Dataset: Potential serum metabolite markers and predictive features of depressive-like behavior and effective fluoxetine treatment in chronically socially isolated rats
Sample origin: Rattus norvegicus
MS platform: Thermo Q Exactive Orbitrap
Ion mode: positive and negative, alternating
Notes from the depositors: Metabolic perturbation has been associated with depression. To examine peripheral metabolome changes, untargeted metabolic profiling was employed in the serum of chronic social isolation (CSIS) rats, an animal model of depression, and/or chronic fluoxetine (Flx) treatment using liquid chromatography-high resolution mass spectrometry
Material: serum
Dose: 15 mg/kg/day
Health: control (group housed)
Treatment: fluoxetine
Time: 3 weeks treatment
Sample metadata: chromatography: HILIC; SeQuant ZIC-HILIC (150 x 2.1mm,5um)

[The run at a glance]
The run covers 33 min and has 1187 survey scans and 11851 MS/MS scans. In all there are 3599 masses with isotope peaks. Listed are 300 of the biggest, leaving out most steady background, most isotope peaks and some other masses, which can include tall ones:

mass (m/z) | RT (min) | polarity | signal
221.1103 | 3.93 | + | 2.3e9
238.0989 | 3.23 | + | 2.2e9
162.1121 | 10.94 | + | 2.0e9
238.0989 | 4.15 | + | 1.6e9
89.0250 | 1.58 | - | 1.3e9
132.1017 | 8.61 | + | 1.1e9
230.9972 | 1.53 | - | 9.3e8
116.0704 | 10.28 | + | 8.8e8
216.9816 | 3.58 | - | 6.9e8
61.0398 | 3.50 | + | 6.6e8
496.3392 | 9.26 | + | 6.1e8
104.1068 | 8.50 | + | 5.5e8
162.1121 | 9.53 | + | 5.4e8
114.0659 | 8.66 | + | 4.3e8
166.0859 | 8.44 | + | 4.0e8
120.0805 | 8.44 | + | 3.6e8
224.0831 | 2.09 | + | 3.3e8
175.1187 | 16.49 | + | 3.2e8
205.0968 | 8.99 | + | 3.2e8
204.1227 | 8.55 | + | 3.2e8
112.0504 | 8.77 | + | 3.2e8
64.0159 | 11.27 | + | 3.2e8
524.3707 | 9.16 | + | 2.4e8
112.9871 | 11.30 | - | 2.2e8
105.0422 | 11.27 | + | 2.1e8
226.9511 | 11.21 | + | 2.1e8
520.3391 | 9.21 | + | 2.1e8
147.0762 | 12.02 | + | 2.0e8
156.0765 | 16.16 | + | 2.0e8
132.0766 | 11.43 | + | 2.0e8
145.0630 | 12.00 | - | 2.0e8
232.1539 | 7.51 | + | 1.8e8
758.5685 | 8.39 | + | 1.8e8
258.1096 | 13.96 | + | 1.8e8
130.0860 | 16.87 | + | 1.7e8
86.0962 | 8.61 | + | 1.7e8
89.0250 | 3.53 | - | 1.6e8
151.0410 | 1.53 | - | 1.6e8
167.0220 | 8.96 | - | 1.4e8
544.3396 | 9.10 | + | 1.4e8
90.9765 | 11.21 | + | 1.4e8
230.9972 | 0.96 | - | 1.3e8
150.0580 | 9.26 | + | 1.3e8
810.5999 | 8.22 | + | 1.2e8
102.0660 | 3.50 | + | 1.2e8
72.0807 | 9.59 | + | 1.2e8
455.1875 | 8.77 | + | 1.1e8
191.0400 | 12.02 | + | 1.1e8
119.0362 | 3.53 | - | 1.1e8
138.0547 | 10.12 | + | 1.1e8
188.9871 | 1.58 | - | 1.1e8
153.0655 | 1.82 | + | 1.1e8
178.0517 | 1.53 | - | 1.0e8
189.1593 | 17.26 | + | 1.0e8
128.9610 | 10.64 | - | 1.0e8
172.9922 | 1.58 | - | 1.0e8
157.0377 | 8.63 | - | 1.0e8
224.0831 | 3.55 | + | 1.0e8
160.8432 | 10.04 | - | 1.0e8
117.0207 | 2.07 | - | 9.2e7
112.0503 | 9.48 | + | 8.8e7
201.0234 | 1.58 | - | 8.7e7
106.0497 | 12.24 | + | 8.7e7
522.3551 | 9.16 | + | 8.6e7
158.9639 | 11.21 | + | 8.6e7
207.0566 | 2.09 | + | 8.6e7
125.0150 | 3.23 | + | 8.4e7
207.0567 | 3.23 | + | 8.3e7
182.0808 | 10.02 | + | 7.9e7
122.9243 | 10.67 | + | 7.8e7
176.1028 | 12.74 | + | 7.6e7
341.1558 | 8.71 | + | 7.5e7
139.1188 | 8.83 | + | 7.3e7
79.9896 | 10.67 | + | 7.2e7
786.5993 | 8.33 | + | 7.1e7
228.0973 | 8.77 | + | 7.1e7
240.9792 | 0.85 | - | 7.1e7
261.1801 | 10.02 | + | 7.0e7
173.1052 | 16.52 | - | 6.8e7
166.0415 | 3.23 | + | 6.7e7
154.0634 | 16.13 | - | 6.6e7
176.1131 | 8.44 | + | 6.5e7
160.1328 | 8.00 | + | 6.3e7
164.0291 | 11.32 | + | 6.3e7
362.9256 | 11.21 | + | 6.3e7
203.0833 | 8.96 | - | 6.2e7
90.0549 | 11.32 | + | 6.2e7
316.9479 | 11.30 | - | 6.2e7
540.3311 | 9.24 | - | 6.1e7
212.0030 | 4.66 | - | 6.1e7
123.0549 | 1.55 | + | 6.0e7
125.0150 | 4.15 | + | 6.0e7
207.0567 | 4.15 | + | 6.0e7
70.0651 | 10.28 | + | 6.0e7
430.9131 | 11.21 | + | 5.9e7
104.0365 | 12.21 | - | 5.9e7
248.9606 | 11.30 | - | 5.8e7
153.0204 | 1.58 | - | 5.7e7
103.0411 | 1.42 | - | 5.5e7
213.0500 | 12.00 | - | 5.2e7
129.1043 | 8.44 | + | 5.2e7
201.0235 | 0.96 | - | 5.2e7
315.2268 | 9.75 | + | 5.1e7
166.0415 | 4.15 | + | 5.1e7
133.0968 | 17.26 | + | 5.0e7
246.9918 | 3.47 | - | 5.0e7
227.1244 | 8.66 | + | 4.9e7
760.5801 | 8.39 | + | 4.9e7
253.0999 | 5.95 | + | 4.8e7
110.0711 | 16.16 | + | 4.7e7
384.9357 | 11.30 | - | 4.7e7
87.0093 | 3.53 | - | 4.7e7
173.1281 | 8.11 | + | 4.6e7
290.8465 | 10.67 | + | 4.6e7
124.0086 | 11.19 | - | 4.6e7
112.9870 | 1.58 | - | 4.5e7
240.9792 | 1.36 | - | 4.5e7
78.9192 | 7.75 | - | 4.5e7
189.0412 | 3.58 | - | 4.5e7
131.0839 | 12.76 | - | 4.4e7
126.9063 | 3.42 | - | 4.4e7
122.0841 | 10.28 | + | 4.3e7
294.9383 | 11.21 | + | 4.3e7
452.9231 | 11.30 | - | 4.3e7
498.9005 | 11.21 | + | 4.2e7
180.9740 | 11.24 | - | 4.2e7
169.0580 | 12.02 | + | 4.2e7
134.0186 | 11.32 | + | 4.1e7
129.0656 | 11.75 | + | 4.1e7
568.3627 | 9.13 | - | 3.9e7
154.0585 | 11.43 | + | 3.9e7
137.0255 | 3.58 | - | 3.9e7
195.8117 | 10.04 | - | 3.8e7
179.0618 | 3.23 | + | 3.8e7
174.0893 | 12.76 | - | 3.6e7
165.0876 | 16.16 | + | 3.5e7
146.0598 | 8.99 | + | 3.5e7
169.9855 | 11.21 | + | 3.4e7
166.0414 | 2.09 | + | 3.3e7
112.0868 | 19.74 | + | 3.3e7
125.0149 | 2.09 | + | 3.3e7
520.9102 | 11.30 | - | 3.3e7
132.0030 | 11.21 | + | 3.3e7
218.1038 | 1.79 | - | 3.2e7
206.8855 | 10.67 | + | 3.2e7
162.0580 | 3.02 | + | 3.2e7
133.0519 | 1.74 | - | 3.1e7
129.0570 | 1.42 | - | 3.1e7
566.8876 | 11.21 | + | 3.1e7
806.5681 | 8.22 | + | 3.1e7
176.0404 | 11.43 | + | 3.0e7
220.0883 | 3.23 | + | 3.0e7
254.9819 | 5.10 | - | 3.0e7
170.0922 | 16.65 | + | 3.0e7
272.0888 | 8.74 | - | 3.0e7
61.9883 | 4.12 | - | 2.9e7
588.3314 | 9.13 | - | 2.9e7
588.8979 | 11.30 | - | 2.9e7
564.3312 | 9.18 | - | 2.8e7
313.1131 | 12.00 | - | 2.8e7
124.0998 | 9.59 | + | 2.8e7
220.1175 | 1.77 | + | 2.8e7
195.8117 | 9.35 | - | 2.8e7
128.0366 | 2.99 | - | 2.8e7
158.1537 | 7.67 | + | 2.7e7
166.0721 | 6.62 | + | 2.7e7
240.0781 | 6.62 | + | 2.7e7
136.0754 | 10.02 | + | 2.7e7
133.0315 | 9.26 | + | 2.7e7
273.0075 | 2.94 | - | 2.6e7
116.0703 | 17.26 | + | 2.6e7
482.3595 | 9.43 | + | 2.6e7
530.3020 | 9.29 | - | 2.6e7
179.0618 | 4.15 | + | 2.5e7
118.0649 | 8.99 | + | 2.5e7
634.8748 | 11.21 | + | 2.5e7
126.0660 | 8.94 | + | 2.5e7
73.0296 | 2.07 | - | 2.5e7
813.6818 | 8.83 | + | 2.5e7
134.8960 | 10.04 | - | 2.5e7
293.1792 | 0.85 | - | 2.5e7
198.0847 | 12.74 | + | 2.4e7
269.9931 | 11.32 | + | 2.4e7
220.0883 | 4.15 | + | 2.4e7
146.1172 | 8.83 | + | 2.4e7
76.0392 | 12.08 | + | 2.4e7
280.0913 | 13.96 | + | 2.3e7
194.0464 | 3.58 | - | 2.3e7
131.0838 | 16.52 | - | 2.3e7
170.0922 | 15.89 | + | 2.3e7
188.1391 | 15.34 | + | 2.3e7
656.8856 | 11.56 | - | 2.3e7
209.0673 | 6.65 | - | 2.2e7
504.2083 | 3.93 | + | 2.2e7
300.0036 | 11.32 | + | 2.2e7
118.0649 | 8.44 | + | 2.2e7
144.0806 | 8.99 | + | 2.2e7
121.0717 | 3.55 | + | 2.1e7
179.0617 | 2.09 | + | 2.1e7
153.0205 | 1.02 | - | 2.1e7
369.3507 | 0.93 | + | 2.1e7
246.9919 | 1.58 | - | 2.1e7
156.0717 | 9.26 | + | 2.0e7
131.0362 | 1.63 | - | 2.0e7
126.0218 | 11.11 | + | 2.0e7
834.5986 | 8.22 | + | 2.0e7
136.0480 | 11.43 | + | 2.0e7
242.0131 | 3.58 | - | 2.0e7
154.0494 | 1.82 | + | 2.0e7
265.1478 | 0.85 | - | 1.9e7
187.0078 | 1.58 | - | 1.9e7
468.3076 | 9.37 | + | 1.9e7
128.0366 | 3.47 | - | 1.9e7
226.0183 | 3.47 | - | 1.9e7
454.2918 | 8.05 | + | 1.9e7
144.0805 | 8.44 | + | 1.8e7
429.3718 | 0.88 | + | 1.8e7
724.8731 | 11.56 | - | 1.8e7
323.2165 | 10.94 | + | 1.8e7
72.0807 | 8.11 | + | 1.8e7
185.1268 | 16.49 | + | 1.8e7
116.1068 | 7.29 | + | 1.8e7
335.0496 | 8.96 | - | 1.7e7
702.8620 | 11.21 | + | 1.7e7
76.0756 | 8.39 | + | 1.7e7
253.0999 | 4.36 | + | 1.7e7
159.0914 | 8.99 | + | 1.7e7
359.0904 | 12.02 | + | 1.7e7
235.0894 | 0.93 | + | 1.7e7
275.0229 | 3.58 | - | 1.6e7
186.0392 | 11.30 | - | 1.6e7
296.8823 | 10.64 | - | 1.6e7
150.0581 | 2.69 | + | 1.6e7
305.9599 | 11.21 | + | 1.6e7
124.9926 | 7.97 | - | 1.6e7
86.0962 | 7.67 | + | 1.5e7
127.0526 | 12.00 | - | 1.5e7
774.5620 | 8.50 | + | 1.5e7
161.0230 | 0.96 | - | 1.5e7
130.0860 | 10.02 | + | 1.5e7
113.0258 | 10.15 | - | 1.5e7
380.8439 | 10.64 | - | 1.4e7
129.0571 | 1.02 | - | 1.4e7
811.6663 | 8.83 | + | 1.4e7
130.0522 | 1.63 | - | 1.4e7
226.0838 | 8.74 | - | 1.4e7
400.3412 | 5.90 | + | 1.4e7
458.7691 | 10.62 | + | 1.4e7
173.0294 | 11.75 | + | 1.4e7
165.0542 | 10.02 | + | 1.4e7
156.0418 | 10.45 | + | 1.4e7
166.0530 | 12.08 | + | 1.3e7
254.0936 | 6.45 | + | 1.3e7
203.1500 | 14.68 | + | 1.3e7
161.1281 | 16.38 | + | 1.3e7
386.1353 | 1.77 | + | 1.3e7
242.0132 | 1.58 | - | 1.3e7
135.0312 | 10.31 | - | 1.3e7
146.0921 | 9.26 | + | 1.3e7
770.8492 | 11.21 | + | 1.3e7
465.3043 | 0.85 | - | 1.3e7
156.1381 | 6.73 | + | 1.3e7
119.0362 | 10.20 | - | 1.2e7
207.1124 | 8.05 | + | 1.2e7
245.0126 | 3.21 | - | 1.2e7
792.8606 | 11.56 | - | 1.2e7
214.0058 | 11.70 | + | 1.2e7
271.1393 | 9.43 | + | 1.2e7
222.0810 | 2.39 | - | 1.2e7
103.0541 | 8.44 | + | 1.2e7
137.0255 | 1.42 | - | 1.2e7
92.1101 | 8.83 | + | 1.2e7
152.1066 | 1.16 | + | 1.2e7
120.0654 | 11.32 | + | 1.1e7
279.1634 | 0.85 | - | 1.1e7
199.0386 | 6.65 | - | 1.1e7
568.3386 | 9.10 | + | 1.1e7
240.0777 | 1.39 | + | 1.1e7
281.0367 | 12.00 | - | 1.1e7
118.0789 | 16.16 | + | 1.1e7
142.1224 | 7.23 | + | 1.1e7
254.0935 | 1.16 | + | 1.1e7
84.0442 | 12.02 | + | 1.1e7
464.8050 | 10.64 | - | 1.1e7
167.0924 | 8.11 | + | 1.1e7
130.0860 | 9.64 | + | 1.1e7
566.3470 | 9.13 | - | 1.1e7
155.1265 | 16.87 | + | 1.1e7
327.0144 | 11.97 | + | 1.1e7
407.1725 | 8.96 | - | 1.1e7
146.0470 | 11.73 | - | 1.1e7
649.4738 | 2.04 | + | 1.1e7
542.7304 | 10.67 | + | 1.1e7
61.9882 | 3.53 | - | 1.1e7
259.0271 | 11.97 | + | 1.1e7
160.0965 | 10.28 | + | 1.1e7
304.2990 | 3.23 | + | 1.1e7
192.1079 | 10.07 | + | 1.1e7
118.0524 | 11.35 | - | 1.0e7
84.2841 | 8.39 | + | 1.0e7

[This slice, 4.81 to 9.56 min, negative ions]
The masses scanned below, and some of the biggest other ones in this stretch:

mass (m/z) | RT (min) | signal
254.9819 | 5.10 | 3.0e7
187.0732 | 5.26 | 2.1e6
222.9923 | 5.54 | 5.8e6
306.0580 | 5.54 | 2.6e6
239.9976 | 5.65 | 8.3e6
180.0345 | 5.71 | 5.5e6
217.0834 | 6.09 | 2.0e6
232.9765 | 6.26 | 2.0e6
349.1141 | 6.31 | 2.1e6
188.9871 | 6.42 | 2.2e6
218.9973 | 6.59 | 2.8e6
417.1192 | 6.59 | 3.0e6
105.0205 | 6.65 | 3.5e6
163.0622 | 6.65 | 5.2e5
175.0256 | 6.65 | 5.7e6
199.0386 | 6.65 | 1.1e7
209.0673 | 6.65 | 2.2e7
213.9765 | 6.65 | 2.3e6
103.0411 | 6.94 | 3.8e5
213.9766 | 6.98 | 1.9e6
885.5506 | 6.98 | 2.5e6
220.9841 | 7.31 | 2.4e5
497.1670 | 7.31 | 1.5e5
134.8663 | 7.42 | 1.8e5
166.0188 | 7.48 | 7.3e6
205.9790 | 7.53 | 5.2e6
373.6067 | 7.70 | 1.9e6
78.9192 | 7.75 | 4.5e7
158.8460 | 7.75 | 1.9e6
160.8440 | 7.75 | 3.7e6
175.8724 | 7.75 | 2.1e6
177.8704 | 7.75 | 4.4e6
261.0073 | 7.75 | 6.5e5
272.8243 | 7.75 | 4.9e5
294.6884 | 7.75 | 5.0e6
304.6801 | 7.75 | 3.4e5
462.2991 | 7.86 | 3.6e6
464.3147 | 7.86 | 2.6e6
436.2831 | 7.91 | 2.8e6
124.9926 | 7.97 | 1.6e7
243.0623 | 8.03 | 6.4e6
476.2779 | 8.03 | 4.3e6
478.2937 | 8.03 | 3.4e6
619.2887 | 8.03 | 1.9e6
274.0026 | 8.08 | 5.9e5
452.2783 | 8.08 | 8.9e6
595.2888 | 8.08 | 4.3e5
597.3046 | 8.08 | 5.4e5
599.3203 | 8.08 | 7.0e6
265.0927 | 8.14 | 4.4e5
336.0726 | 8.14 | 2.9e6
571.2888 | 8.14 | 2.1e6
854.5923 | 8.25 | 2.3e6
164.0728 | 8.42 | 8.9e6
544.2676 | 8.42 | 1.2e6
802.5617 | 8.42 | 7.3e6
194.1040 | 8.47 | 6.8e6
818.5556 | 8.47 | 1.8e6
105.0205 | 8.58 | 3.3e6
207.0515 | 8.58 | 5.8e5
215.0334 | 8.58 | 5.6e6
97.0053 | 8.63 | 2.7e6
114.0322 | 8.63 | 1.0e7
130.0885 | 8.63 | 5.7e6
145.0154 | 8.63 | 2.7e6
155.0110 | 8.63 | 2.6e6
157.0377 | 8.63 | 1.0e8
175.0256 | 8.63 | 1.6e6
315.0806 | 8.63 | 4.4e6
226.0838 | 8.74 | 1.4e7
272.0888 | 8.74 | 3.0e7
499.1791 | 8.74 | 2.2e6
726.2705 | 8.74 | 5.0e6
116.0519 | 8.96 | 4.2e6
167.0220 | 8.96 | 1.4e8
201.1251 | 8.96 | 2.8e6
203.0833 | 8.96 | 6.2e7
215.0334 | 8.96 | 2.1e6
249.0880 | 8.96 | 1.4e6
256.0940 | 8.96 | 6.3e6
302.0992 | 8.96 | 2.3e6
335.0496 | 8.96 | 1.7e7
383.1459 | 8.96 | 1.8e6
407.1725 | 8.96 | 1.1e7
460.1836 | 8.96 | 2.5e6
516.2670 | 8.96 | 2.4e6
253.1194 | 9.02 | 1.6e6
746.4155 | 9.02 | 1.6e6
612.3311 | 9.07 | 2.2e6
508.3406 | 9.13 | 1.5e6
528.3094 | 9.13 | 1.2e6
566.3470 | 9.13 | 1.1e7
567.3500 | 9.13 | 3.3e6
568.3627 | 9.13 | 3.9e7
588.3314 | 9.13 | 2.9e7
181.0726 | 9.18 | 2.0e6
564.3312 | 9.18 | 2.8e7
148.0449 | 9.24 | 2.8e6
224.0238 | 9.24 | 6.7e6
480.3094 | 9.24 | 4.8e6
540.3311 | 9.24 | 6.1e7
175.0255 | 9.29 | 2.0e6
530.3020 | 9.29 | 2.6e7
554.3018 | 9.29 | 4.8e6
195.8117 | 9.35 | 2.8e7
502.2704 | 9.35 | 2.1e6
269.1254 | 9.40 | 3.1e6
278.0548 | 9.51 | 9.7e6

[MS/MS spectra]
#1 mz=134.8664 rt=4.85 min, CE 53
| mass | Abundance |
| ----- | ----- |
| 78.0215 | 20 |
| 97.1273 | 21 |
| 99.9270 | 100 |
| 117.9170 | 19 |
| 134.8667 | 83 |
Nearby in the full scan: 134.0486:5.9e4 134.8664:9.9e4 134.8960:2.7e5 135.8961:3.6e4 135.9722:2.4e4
Reads as inorganic or metal-containing ion. Estimated probability 0.65. The spectrum may be mixed.

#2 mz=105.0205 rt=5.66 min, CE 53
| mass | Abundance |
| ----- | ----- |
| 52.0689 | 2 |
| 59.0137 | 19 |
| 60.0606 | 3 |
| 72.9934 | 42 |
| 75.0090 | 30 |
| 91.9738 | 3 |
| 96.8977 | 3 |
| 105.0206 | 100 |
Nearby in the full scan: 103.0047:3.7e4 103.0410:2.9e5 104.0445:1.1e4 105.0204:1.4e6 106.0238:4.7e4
No formula scored well. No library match.

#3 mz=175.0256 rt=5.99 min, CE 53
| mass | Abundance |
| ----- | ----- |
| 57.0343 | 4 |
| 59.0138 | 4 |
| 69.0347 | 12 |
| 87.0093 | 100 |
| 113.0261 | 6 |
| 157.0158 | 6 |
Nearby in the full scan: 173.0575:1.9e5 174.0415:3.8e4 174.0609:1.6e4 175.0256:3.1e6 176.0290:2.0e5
Composition C6H7O6-; not identified further. Estimated probability 0.90.
Fragment ions: 59.0138: C2H3O2-; 69.0347: C4H5O-; 87.0093: C3H3O3- (loss of C3H4O3)

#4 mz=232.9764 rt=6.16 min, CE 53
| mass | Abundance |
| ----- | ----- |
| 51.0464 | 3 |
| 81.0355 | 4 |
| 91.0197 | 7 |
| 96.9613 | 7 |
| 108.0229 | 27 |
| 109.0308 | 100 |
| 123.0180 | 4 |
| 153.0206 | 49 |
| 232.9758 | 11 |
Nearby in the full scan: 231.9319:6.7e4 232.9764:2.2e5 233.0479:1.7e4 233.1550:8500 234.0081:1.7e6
Composition C7H5O7S-; not identified further. Estimated probability 0.96. Likely class: Organic sulfuric acids and derivatives.
Fragment ions: 96.9613: HO4S-; 108.0229: C6H4O2-•; 109.0308: C6H5O2-; 153.0206: C7H5O4- (loss of SO3); 232.9758: precursor

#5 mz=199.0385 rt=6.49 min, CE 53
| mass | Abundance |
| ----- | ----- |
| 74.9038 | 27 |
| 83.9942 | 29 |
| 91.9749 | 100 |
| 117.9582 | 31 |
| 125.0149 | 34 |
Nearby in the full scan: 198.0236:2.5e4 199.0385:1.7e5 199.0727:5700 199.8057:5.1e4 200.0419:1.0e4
Reads as inorganic or metal-containing ion. Estimated probability 0.65.

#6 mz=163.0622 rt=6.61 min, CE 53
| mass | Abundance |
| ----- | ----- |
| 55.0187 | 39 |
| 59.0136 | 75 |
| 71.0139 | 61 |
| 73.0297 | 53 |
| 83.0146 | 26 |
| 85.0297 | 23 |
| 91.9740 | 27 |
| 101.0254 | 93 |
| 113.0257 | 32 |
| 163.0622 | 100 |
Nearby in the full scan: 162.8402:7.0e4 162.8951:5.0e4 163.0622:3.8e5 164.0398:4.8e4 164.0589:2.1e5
Composition C6H11O5-; not identified further. Estimated probability 0.92.
Fragment ions: 55.0187: C3H3O-; 59.0136: C2H3O2-; 71.0139: C3H3O2- (loss of C3H8O3); 73.0297: C3H5O2- (loss of C3H6O3); 83.0146: C4H3O2-; 85.0297: C4H5O2- (loss of C2H6O3); 101.0254: C4H5O3- (loss of C2H6O2); 113.0257: C5H5O3-; 163.0622: precursor

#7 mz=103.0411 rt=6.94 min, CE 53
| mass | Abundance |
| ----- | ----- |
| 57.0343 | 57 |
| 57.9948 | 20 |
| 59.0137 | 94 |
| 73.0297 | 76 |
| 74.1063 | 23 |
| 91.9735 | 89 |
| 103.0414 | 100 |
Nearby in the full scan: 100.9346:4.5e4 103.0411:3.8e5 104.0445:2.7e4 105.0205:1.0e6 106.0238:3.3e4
No formula scored well. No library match.

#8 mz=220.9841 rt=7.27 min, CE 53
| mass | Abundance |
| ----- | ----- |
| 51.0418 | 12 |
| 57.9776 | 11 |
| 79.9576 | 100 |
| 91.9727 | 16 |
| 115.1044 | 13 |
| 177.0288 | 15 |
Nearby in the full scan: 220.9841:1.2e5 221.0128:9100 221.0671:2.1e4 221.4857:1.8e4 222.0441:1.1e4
Reads as inorganic or metal-containing ion. Estimated probability 0.65.

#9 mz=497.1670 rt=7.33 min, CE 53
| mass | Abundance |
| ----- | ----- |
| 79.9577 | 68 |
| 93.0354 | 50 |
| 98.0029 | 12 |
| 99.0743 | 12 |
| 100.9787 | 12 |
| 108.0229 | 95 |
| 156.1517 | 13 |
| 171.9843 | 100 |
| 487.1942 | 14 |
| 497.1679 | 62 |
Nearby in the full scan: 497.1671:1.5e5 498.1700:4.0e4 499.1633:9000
Likely formula C24H34O7S2 ([M-H]-, ion C24H33O7S2-). Estimated probability 0.96. Likely class: Benzene and substituted derivatives.
Fragment ions: 93.0354: C6H5O-; 108.0229: C6H4O2-•; 171.9843: C6H4O4S-•; 497.1679: precursor
Candidates for C24H34O7S2 [M-H]-, with the chance of each: 4-dodecyl-2-(4-sulfophenoxy)benzenesulfonic acid, CCCCCCCCCCCCc1ccc(S(=O)(=O)O)c(Oc2ccc(S(=O)(=O)O)cc2)c1, p=0.22; 2-dodecyl-4-(4-sulfophenoxy)benzenesulfonic acid, CCCCCCCCCCCCc1cc(Oc2ccc(S(=O)(=O)O)cc2)ccc1S(=O)(=O)O, p=0.07; 2-dodecyl-6-(4-sulfophenoxy)benzenesulfonic acid, CCCCCCCCCCCCc1cccc(Oc2ccc(S(=O)(=O)O)cc2)c1S(=O)(=O)O, p=0.07; 2-dodecyl-3-(2-sulfophenoxy)benzenesulfonic acid, CCCCCCCCCCCCc1c(Oc2ccccc2S(=O)(=O)O)cccc1S(=O)(=O)O, p=0.05; 5-dodecyl-2-(4-sulfophenoxy)benzenesulfonic acid, CCCCCCCCCCCCc1ccc(Oc2ccc(S(=O)(=O)O)cc2)c(S(=O)(=O)O)c1, p=0.04; not listed, p=0.55

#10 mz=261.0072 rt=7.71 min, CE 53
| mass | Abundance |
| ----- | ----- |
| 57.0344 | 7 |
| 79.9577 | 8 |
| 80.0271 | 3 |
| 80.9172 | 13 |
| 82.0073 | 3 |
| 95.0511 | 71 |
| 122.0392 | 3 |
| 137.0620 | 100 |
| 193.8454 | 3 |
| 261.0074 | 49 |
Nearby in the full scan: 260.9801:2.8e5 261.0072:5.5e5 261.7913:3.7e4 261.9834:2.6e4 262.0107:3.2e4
Likely formula C9H10O7S ([M-H]-, ion C9H9O7S-). Estimated probability 0.98.
Fragment ions: 57.0344: C3H5O-; 95.0511: C6H7O-; 137.0620: C8H9O2-; 261.0074: precursor
Candidates for C9H10O7S [M-H]-, with the chance of each: 3-(3-hydroxy-5-sulfooxyphenyl)propanoic acid, O=C(O)CCc1cc(O)cc(OS(=O)(=O)O)c1, p=0.17; not listed, p=0.83

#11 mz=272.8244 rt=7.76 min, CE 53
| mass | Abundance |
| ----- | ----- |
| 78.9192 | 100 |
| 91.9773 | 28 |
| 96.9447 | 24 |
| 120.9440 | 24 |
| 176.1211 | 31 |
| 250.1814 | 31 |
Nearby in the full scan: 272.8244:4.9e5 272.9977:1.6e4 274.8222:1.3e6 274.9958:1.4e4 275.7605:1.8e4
Reads as inorganic or metal-containing ion. Estimated probability 0.65.

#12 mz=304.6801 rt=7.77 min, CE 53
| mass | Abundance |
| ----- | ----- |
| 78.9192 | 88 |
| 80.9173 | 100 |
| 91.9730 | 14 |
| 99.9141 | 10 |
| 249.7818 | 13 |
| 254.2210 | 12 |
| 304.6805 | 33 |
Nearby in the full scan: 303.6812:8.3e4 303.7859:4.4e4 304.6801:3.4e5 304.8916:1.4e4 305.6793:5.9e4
Reads as inorganic or metal-containing ion. Estimated probability 0.65.

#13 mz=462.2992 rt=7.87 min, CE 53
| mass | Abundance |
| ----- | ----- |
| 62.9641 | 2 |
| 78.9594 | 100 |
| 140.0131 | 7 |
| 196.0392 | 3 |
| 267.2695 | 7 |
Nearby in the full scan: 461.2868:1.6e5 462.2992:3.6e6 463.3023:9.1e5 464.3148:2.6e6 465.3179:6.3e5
Likely formula C23H46NO6P ([M-H]-, ion C23H45NO6P-). Estimated probability 0.96. Likely class: Glycerophospholipids.
Fragment ions: 78.9594: O3P-; 140.0131: C2H7NO4P-; 267.2695: C18H35O-

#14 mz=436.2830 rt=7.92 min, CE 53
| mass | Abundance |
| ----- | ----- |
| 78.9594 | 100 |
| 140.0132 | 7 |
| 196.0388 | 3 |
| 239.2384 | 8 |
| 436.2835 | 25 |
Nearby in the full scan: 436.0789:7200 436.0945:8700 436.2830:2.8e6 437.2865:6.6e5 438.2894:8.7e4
Likely formula C21H44NO6P ([M-H]-, ion C21H43NO6P-). Estimated probability 1.00.
Fragment ions: 78.9594: O3P-; 140.0132: C2H7NO4P-; 239.2384: C16H31O-; 436.2835: precursor

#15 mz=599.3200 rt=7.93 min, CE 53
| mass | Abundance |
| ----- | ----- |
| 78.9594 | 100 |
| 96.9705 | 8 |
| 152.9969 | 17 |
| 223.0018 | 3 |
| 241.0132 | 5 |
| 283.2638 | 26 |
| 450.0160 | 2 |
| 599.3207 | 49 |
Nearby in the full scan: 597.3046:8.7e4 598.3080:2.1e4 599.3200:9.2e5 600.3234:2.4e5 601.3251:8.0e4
lysophosphatidylinositol; LPI 18:0; C27H53O12P; [M-H]-.
Fragment ions: 78.9594: O3P-; 96.9705: H2O4P-; 152.9969: C3H6O5P-; 241.0132: C6H10O8P-; 599.3207: precursor

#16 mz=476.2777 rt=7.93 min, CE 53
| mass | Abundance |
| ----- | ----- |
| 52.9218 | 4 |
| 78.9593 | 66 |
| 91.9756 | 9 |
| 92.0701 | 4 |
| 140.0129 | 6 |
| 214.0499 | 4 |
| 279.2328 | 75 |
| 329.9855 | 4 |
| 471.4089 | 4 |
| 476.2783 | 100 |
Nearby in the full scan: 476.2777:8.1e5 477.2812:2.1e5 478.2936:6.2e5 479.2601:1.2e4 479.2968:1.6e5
Lipid: LPE 18:2 (C23H44NO7P, [M-H]-). The chain is known only by its carbons and double bonds.
Fragment ions: 78.9593: O3P-; 140.0129: C2H7NO4P-; 214.0499: C5H13NO6P-; 279.2328: C18H31O2-; 476.2783: precursor

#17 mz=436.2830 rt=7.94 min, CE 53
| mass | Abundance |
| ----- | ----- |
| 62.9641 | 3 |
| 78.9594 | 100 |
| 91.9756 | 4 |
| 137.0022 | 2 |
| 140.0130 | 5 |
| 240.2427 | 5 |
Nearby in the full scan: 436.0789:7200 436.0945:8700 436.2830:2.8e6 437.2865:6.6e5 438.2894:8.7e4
Likely formula C21H44NO6P ([M-H]-, ion C21H43NO6P-). Estimated probability 0.98.
Fragment ions: 78.9594: O3P-; 140.0130: C2H7NO4P-

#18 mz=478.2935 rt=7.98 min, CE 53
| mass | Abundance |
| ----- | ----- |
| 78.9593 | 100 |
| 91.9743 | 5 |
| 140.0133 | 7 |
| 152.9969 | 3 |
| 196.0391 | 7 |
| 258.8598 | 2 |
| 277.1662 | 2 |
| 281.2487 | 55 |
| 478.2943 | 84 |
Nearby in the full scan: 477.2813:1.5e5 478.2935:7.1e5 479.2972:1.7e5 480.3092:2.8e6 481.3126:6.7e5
LPE 18:1, C23H46NO7P, [M-H]-; lysophosphatidylethanolamine by its class-specific fragments.
Fragment ions: 78.9593: O3P-; 140.0133: C2H7NO4P-; 196.0391: C5H11NO5P-; 281.2487: C18H33O2-; 478.2943: precursor

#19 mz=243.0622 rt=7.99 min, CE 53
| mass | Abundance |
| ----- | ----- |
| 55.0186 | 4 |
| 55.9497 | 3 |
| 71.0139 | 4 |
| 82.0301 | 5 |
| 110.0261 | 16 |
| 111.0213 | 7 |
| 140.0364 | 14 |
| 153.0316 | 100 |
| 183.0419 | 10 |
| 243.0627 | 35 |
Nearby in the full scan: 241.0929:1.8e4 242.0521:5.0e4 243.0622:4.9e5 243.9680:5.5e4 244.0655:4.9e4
Pseudouridine, C9H12N2O6, [M-H]-, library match (level 2). SMILES C1(c2cnc(O)nc2O)OC(CO)C(O)C1O.
Fragment ions: 111.0213: C4H3N2O2-; 140.0364: C6H6NO3-; 153.0316: C6H5N2O3- (loss of C3H6O3); 183.0419: C7H7N2O4- (loss of C2H4O2); 243.0627: precursor

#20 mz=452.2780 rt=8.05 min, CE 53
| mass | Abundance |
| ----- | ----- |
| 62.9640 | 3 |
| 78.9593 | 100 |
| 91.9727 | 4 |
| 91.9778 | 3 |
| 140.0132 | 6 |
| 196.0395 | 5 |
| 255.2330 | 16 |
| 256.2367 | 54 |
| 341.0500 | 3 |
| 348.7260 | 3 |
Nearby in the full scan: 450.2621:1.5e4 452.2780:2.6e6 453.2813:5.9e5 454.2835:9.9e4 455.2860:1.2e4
Level 3: LPE 16:0 | C21H44NO7P | [M-H]-.
Fragment ions: 78.9593: O3P-; 140.0132: C2H7NO4P-; 196.0395: C5H11NO5P-; 255.2330: C16H31O2-

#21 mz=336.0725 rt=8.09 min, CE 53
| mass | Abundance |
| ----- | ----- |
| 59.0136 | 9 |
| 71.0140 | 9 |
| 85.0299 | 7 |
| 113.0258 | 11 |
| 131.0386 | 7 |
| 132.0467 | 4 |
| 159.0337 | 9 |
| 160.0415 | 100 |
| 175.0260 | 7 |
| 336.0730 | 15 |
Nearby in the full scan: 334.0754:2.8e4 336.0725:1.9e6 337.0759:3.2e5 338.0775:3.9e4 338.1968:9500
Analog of Indoxyl-beta-glucuronide (O=C(O)C1OC(Oc2c[nH]c3ccccc23)C(O)C(O)C1O); mass difference +27.9949, +CO. Likely C15H15NO8, observed as [M-H]-. The formula is firmer than the structure.
Fragment ions: 59.0136: C2H3O2-; 71.0140: C3H3O2-; 85.0299: C4H5O2-; 132.0467: C8H6NO-; 160.0415: C9H6NO2-; 175.0260: C6H7O6-; 336.0730: precursor

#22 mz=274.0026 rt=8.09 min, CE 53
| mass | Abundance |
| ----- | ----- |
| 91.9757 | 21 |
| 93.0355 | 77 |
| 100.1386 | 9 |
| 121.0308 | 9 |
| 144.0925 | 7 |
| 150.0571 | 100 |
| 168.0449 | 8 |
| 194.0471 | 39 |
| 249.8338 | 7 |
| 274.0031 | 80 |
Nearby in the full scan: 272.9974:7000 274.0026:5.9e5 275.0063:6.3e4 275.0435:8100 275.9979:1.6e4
Likely formula C9H9NO7S ([M-H]-, ion C9H8NO7S-). Estimated probability 0.97.
Fragment ions: 93.0355: C6H5O-; 121.0308: C7H5O2-; 150.0571: C8H8NO2-; 194.0471: C9H8NO4- (loss of SO3); 274.0031: precursor
Candidates for C9H9NO7S [M-H]-, with the chance of each: 4-Hydroxyhippuric acid sulfate, O=C(O)CNC(=O)c1cccc(OS(=O)(=O)O)c1, p=0.26; not listed, p=0.74

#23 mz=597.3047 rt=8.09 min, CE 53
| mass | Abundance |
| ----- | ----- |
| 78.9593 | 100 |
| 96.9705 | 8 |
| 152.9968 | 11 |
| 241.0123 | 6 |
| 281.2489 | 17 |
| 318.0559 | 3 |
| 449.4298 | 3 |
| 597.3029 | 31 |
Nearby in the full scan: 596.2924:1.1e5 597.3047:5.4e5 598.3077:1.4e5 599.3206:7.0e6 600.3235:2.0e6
Lipid: LPI 18:1 (C27H51O12P, [M-H]-).
Fragment ions: 78.9593: O3P-; 96.9705: H2O4P-; 152.9968: C3H6O5P-; 241.0123: C6H10O8P-; 281.2489: C18H33O2-; 597.3029: precursor

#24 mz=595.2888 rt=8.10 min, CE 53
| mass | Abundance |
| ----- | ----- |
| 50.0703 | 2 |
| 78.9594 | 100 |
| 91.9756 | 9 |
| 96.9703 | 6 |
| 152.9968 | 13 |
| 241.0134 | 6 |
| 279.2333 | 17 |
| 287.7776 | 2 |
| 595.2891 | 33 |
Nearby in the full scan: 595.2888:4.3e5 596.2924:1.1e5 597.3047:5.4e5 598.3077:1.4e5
lysophosphatidylinositol; LPI 18:2; C27H49O12P; [M-H]-.
Fragment ions: 78.9594: O3P-; 96.9703: H2O4P-; 152.9968: C3H6O5P-; 241.0134: C6H10O8P-; 279.2333: C18H31O2-; 595.2891: precursor

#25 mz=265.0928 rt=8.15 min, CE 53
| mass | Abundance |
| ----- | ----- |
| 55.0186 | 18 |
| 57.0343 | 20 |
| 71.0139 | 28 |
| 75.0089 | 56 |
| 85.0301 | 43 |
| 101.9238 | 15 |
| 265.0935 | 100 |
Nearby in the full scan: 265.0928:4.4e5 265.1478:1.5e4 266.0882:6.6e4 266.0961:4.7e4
Likely formula C10H18O8 ([M-H]-, ion C10H17O8-). Estimated probability 0.95.
Fragment ions: 55.0186: C3H3O-; 57.0343: C3H5O-; 71.0139: C3H3O2-; 75.0089: C2H3O3-; 85.0301: C4H5O2-; 265.0935: precursor

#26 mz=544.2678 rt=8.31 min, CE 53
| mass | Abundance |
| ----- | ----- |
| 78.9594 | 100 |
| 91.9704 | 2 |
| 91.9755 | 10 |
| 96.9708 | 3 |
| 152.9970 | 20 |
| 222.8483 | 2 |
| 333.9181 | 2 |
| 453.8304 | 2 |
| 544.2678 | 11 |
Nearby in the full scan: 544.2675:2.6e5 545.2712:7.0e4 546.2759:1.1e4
Likely formula C26H44NO9P ([M-H]-, ion C26H43NO9P-). Estimated probability 0.95.
Fragment ions: 78.9594: O3P-; 152.9970: C3H6O5P-; 544.2678: precursor

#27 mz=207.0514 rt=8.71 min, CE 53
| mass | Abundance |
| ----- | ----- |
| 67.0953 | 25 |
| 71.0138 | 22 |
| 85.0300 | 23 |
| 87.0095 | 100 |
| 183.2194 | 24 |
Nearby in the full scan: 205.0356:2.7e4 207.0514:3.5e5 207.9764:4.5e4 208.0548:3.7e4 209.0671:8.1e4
Ion formula probably C7H11O7-. Estimated probability 0.80.
Fragment ions: 71.0138: C3H3O2-; 85.0300: C4H5O2-; 87.0095: C3H3O3-

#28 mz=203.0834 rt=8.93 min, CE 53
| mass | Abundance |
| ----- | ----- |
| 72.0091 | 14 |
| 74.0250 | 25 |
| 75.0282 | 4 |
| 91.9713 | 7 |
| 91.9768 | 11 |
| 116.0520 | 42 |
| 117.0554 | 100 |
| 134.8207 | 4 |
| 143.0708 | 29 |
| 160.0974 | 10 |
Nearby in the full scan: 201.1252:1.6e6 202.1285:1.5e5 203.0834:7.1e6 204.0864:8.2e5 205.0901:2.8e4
No formula scored well. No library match.

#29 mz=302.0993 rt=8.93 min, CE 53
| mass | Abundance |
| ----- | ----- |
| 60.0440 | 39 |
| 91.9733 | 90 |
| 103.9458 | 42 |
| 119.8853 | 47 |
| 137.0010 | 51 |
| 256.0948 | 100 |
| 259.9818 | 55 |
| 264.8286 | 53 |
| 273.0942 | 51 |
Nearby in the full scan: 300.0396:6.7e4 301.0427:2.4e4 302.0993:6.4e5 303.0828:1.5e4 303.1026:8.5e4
Composition C11H16N3O7-; not identified further. Another ion of the same compound would help confirm this. Much of the strong signal is not assigned to this ion.

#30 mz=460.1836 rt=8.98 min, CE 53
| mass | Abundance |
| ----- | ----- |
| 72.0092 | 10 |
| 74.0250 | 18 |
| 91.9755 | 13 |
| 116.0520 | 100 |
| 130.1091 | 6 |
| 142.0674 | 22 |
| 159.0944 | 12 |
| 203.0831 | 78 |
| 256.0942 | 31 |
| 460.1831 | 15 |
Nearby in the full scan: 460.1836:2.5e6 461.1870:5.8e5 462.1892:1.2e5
No formula scored well. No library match.

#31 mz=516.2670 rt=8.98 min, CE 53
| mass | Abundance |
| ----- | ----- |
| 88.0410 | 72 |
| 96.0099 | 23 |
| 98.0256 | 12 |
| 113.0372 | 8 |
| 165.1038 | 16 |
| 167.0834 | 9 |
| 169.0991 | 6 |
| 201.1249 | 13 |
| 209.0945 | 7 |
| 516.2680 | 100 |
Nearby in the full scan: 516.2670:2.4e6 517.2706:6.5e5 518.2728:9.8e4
Likely formula C22H39N5O9 ([M-H]-, ion C22H38N5O9-). Estimated probability 0.78.
Fragment ions: 88.0410: C3H6NO2-; 96.0099: C4H2NO2-; 98.0256: C4H4NO2-; 165.1038: C9H13N2O-; 167.0834: C8H11N2O2-; 169.0991: C8H13N2O2-; 201.1249: C9H17N2O3-; 209.0945: C10H13N2O3-; 516.2680: precursor

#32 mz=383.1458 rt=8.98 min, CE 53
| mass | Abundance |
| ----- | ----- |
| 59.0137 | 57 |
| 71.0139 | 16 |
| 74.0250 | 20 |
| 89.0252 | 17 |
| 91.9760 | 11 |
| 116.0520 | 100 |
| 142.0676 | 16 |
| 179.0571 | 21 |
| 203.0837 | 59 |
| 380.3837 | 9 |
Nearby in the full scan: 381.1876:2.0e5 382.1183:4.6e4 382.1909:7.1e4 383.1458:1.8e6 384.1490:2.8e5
Neutral losses: C6H12O6 to 203.0837. No formula scored well. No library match.

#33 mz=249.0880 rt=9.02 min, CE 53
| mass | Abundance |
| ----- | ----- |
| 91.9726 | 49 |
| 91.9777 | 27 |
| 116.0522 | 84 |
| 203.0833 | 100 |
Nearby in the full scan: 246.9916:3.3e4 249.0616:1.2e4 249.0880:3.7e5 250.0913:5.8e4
Composition C12H13N2O4-; not identified further. Another ion of the same compound would help confirm this. Much of the strong signal is not assigned to this ion.

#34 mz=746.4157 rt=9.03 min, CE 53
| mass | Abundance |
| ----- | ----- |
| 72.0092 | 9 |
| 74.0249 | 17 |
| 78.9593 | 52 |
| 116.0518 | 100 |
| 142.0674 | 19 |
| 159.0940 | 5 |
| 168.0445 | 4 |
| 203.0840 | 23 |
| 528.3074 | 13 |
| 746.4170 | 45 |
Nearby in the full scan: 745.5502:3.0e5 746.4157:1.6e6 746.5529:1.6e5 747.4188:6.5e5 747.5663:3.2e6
No formula scored well. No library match.

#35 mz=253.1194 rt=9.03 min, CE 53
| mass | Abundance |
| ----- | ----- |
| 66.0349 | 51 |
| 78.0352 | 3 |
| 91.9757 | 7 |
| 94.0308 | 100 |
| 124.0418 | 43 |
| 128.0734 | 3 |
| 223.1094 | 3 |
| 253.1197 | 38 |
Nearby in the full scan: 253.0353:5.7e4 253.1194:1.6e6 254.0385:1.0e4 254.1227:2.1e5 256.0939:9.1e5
No formula scored well. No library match.

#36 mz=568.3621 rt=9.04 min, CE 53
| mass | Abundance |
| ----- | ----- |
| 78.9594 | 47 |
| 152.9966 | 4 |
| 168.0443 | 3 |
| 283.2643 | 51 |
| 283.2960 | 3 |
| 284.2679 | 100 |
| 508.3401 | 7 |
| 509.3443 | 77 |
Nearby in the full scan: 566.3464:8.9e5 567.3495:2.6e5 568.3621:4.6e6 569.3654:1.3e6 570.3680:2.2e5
[M+HCOO]- of LPC 18:0, C26H54NO7P (rule-based lipid annotation). Branching and the place of the chain on the backbone are not determined.
Fragment ions: 78.9594: O3P-; 283.2643: C18H35O2-

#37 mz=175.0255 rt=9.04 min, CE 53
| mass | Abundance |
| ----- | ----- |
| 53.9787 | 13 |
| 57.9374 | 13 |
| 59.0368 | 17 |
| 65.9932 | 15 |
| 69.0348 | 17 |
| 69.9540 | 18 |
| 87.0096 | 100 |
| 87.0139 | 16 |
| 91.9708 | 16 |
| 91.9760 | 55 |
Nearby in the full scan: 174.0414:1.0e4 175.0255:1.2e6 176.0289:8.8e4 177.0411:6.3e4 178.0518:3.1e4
Possibly a dimer of the ion at 87.0096. No formula scored well. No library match.

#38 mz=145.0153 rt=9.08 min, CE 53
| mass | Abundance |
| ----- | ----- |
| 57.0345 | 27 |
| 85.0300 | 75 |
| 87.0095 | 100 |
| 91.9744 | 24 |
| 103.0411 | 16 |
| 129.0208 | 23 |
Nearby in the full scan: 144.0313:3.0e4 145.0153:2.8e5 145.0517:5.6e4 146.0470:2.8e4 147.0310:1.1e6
No formula scored well. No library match.

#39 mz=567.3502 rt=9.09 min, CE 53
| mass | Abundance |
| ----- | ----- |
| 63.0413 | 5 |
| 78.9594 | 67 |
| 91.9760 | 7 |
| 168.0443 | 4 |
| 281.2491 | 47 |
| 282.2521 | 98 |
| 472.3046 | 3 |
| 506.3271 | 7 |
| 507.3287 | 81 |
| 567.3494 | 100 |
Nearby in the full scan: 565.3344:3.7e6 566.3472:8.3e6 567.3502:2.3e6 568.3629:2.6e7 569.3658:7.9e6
Ion formula probably C27H53NO9P-. The selected precursor is its M+1 isotope peak.

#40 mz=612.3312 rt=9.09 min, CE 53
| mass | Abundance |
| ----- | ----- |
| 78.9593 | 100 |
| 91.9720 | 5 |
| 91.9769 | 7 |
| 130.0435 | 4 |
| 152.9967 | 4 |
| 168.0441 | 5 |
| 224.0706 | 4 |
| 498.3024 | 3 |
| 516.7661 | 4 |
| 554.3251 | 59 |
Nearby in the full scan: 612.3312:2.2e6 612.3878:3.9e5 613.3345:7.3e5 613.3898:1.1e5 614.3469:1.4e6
Formula candidates: C31H51NO9P-, score 0.40. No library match.

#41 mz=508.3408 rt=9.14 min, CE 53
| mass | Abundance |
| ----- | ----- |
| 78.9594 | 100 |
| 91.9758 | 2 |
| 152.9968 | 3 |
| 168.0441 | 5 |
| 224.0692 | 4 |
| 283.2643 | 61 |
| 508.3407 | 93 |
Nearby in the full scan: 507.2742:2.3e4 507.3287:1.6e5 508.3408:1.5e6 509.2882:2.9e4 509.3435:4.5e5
Likely formula C25H52NO7P ([M-H]-, ion C25H51NO7P-). Estimated probability 0.83. Likely class: Glycerophospholipids.
Fragment ions: 78.9594: O3P-; 168.0441: C4H11NO4P-; 283.2643: C18H35O2-; 508.3407: precursor
Candidates for C25H52NO7P [M-H]-, with the chance of each: CCCCCCCCCCCCCCCCCC(=O)OCC(O)COP(=O)(O)OCCN(C)C, p=0.49; 1-O-(2-methoxy-4Z-hexadecenyl)-glycero-3-phosphocholine, CCCCCCCCCCCC=CCC(COCC(O)COP(=O)([O-])OCC[N+](C)(C)C)OC, p=0.13; not listed, p=0.38

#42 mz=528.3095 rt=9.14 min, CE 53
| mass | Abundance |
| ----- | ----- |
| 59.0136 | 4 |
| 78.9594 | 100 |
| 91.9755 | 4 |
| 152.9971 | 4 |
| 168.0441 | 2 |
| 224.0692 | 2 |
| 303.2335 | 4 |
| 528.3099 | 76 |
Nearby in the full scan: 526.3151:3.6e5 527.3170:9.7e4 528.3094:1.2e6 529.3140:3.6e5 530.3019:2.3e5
Likely formula C27H48NO7P ([M-H]-, ion C27H47NO7P-). Estimated probability 0.72.
Fragment ions: 78.9594: O3P-; 528.3099: precursor

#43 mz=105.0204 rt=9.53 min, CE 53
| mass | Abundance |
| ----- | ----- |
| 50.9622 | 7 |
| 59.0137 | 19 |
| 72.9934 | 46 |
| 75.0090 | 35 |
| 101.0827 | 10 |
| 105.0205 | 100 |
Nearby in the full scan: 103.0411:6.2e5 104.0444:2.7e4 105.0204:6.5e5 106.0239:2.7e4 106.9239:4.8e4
No formula scored well. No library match.

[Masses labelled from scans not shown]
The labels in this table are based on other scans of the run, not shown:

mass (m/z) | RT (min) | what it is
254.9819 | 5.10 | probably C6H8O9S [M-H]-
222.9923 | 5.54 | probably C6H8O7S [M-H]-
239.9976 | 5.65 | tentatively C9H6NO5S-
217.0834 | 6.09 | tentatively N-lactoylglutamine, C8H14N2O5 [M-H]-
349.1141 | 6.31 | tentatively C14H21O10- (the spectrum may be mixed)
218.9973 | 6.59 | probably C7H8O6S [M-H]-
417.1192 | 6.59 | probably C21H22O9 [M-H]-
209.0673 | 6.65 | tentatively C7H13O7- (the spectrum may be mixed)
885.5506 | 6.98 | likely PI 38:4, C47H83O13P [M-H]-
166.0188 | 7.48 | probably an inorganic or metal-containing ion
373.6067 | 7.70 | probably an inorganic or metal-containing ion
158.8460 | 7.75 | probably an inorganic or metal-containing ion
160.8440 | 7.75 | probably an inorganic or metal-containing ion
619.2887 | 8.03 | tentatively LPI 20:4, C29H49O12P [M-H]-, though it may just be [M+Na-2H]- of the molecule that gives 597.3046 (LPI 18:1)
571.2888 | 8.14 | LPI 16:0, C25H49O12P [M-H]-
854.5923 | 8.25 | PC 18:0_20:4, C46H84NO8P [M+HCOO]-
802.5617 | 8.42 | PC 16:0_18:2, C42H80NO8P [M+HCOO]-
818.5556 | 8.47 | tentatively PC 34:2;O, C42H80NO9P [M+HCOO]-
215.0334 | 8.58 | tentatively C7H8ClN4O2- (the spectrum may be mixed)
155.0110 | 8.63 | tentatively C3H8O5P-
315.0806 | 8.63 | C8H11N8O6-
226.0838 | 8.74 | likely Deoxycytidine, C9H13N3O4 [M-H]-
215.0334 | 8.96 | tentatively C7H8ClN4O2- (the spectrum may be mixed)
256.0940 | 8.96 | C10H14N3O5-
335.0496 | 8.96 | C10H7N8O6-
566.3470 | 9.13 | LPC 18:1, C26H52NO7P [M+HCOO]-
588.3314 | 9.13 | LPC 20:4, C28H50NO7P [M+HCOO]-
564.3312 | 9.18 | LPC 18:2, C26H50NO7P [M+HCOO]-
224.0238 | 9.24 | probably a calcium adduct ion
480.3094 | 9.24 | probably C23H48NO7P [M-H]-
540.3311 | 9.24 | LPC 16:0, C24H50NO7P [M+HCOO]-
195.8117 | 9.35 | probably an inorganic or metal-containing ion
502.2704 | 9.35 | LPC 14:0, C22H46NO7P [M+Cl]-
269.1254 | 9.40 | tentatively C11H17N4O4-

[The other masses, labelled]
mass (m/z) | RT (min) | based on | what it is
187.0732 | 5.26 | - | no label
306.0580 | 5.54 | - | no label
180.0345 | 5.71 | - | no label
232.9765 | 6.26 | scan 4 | C7H5O7S-
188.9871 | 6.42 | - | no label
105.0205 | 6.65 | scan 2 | no label
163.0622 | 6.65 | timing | probably [M-H]- of the molecule that gives 209.0673 (tentatively C6H12O5)
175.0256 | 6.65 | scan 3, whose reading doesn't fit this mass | no label
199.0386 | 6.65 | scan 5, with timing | probably [M+Cl]- of the molecule that gives 209.0673 (tentatively C6H12O5)
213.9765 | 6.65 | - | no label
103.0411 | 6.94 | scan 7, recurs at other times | no label (perhaps background, or a peak's tail)
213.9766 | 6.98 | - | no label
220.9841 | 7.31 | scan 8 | probably an inorganic or metal-containing ion
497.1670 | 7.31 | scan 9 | probably C24H34O7S2 [M-H]-
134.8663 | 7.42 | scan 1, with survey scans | probably an isotope peak of 132.8690
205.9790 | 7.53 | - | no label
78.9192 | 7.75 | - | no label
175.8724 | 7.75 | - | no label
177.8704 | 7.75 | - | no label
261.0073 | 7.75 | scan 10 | probably C9H10O7S [M-H]-
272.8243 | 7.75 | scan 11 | probably an inorganic or metal-containing ion
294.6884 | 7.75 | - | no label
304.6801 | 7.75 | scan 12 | probably an inorganic or metal-containing ion
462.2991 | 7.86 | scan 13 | probably C23H46NO6P [M-H]-
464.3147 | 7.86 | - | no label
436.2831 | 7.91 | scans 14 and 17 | probably C21H44NO6P [M-H]-
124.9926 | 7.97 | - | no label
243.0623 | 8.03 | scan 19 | putatively Pseudouridine, C9H12N2O6 [M-H]-
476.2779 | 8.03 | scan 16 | LPE 18:2, C23H44NO7P [M-H]-
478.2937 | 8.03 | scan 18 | LPE 18:1, C23H46NO7P [M-H]-
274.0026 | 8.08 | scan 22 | probably C9H9NO7S [M-H]-
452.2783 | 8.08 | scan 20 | LPE 16:0, C21H44NO7P [M-H]-
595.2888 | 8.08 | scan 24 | LPI 18:2, C27H49O12P [M-H]-
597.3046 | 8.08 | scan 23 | LPI 18:1, C27H51O12P [M-H]-
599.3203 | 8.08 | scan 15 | LPI 18:0, C27H53O12P [M-H]-
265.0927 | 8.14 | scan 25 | probably C10H18O8 [M-H]-
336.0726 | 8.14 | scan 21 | probably C15H15NO8 [M-H]-
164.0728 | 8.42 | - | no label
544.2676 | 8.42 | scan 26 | probably C26H44NO9P [M-H]-
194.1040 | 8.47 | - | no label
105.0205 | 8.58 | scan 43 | no label
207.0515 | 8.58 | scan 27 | tentatively C7H11O7-
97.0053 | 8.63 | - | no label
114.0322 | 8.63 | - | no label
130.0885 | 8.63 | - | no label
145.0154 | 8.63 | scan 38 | no label
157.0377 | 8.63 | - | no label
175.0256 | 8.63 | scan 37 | no label
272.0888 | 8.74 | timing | probably [M+HCOO]- of the molecule that gives 226.0838 (likely Deoxycytidine)
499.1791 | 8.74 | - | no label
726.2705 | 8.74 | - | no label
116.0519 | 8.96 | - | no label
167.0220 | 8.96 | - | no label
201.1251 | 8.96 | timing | probably an in-source fragment of the molecule that gives 516.2670 (C22H39N5O9)
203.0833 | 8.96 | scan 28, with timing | probably [M-H]- of the molecule that gives 249.0880 (C11H12N2O2)
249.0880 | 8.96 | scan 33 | probably C12H13N2O4- (the spectrum may be mixed), which with 203.0833 and 407.1725 fits [M+HCOO]- of C11H12N2O2
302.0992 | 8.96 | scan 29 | probably C11H16N3O7- (the spectrum may be mixed)
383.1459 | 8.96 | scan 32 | no label
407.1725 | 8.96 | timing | probably [2M-H]- of the molecule that gives 249.0880 (C11H12N2O2)
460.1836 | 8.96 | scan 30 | no label
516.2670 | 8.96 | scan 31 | probably C22H39N5O9 [M-H]-
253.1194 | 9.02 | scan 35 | no label
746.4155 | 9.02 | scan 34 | no label
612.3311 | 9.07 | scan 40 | no label
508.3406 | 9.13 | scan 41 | probably C25H52NO7P [M-H]-
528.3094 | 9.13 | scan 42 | probably C27H48NO7P [M-H]-
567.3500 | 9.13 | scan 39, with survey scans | probably an isotope peak of 566.3470
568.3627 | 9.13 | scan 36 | LPC 18:0, C26H54NO7P [M+HCOO]-
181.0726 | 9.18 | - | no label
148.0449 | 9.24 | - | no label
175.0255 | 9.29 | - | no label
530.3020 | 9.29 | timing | probably [M+Cl]- of the molecule that gives 540.3311 (LPC 16:0)
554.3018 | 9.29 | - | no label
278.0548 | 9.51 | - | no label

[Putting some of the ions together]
- At 6.65 min, 3 masses probably come from one molecule, C6H12O5: 209.0673 [M+HCOO]-, 163.0622 [M-H]- and 199.0386 [M+Cl]-.
- At 8.74 min, 2 masses probably come from one molecule, likely Deoxycytidine (C9H13N3O4): 226.0838 [M-H]- and 272.0888 [M+HCOO]-.
- At 8.96 min, 2 masses probably come from one molecule, C22H39N5O9: 516.2670 [M-H]- and 201.1251 fragment.
- At 8.96 min, 3 masses probably come from one molecule, C11H12N2O2: 249.0880 [M+HCOO]-, 203.0833 [M-H]- and 407.1725 [2M-H]-.
- At 9.24 min, 2 masses probably come from one molecule, LPC 16:0 (C24H50NO7P): 540.3311 [M+HCOO]- and 530.3020 [M+Cl]-.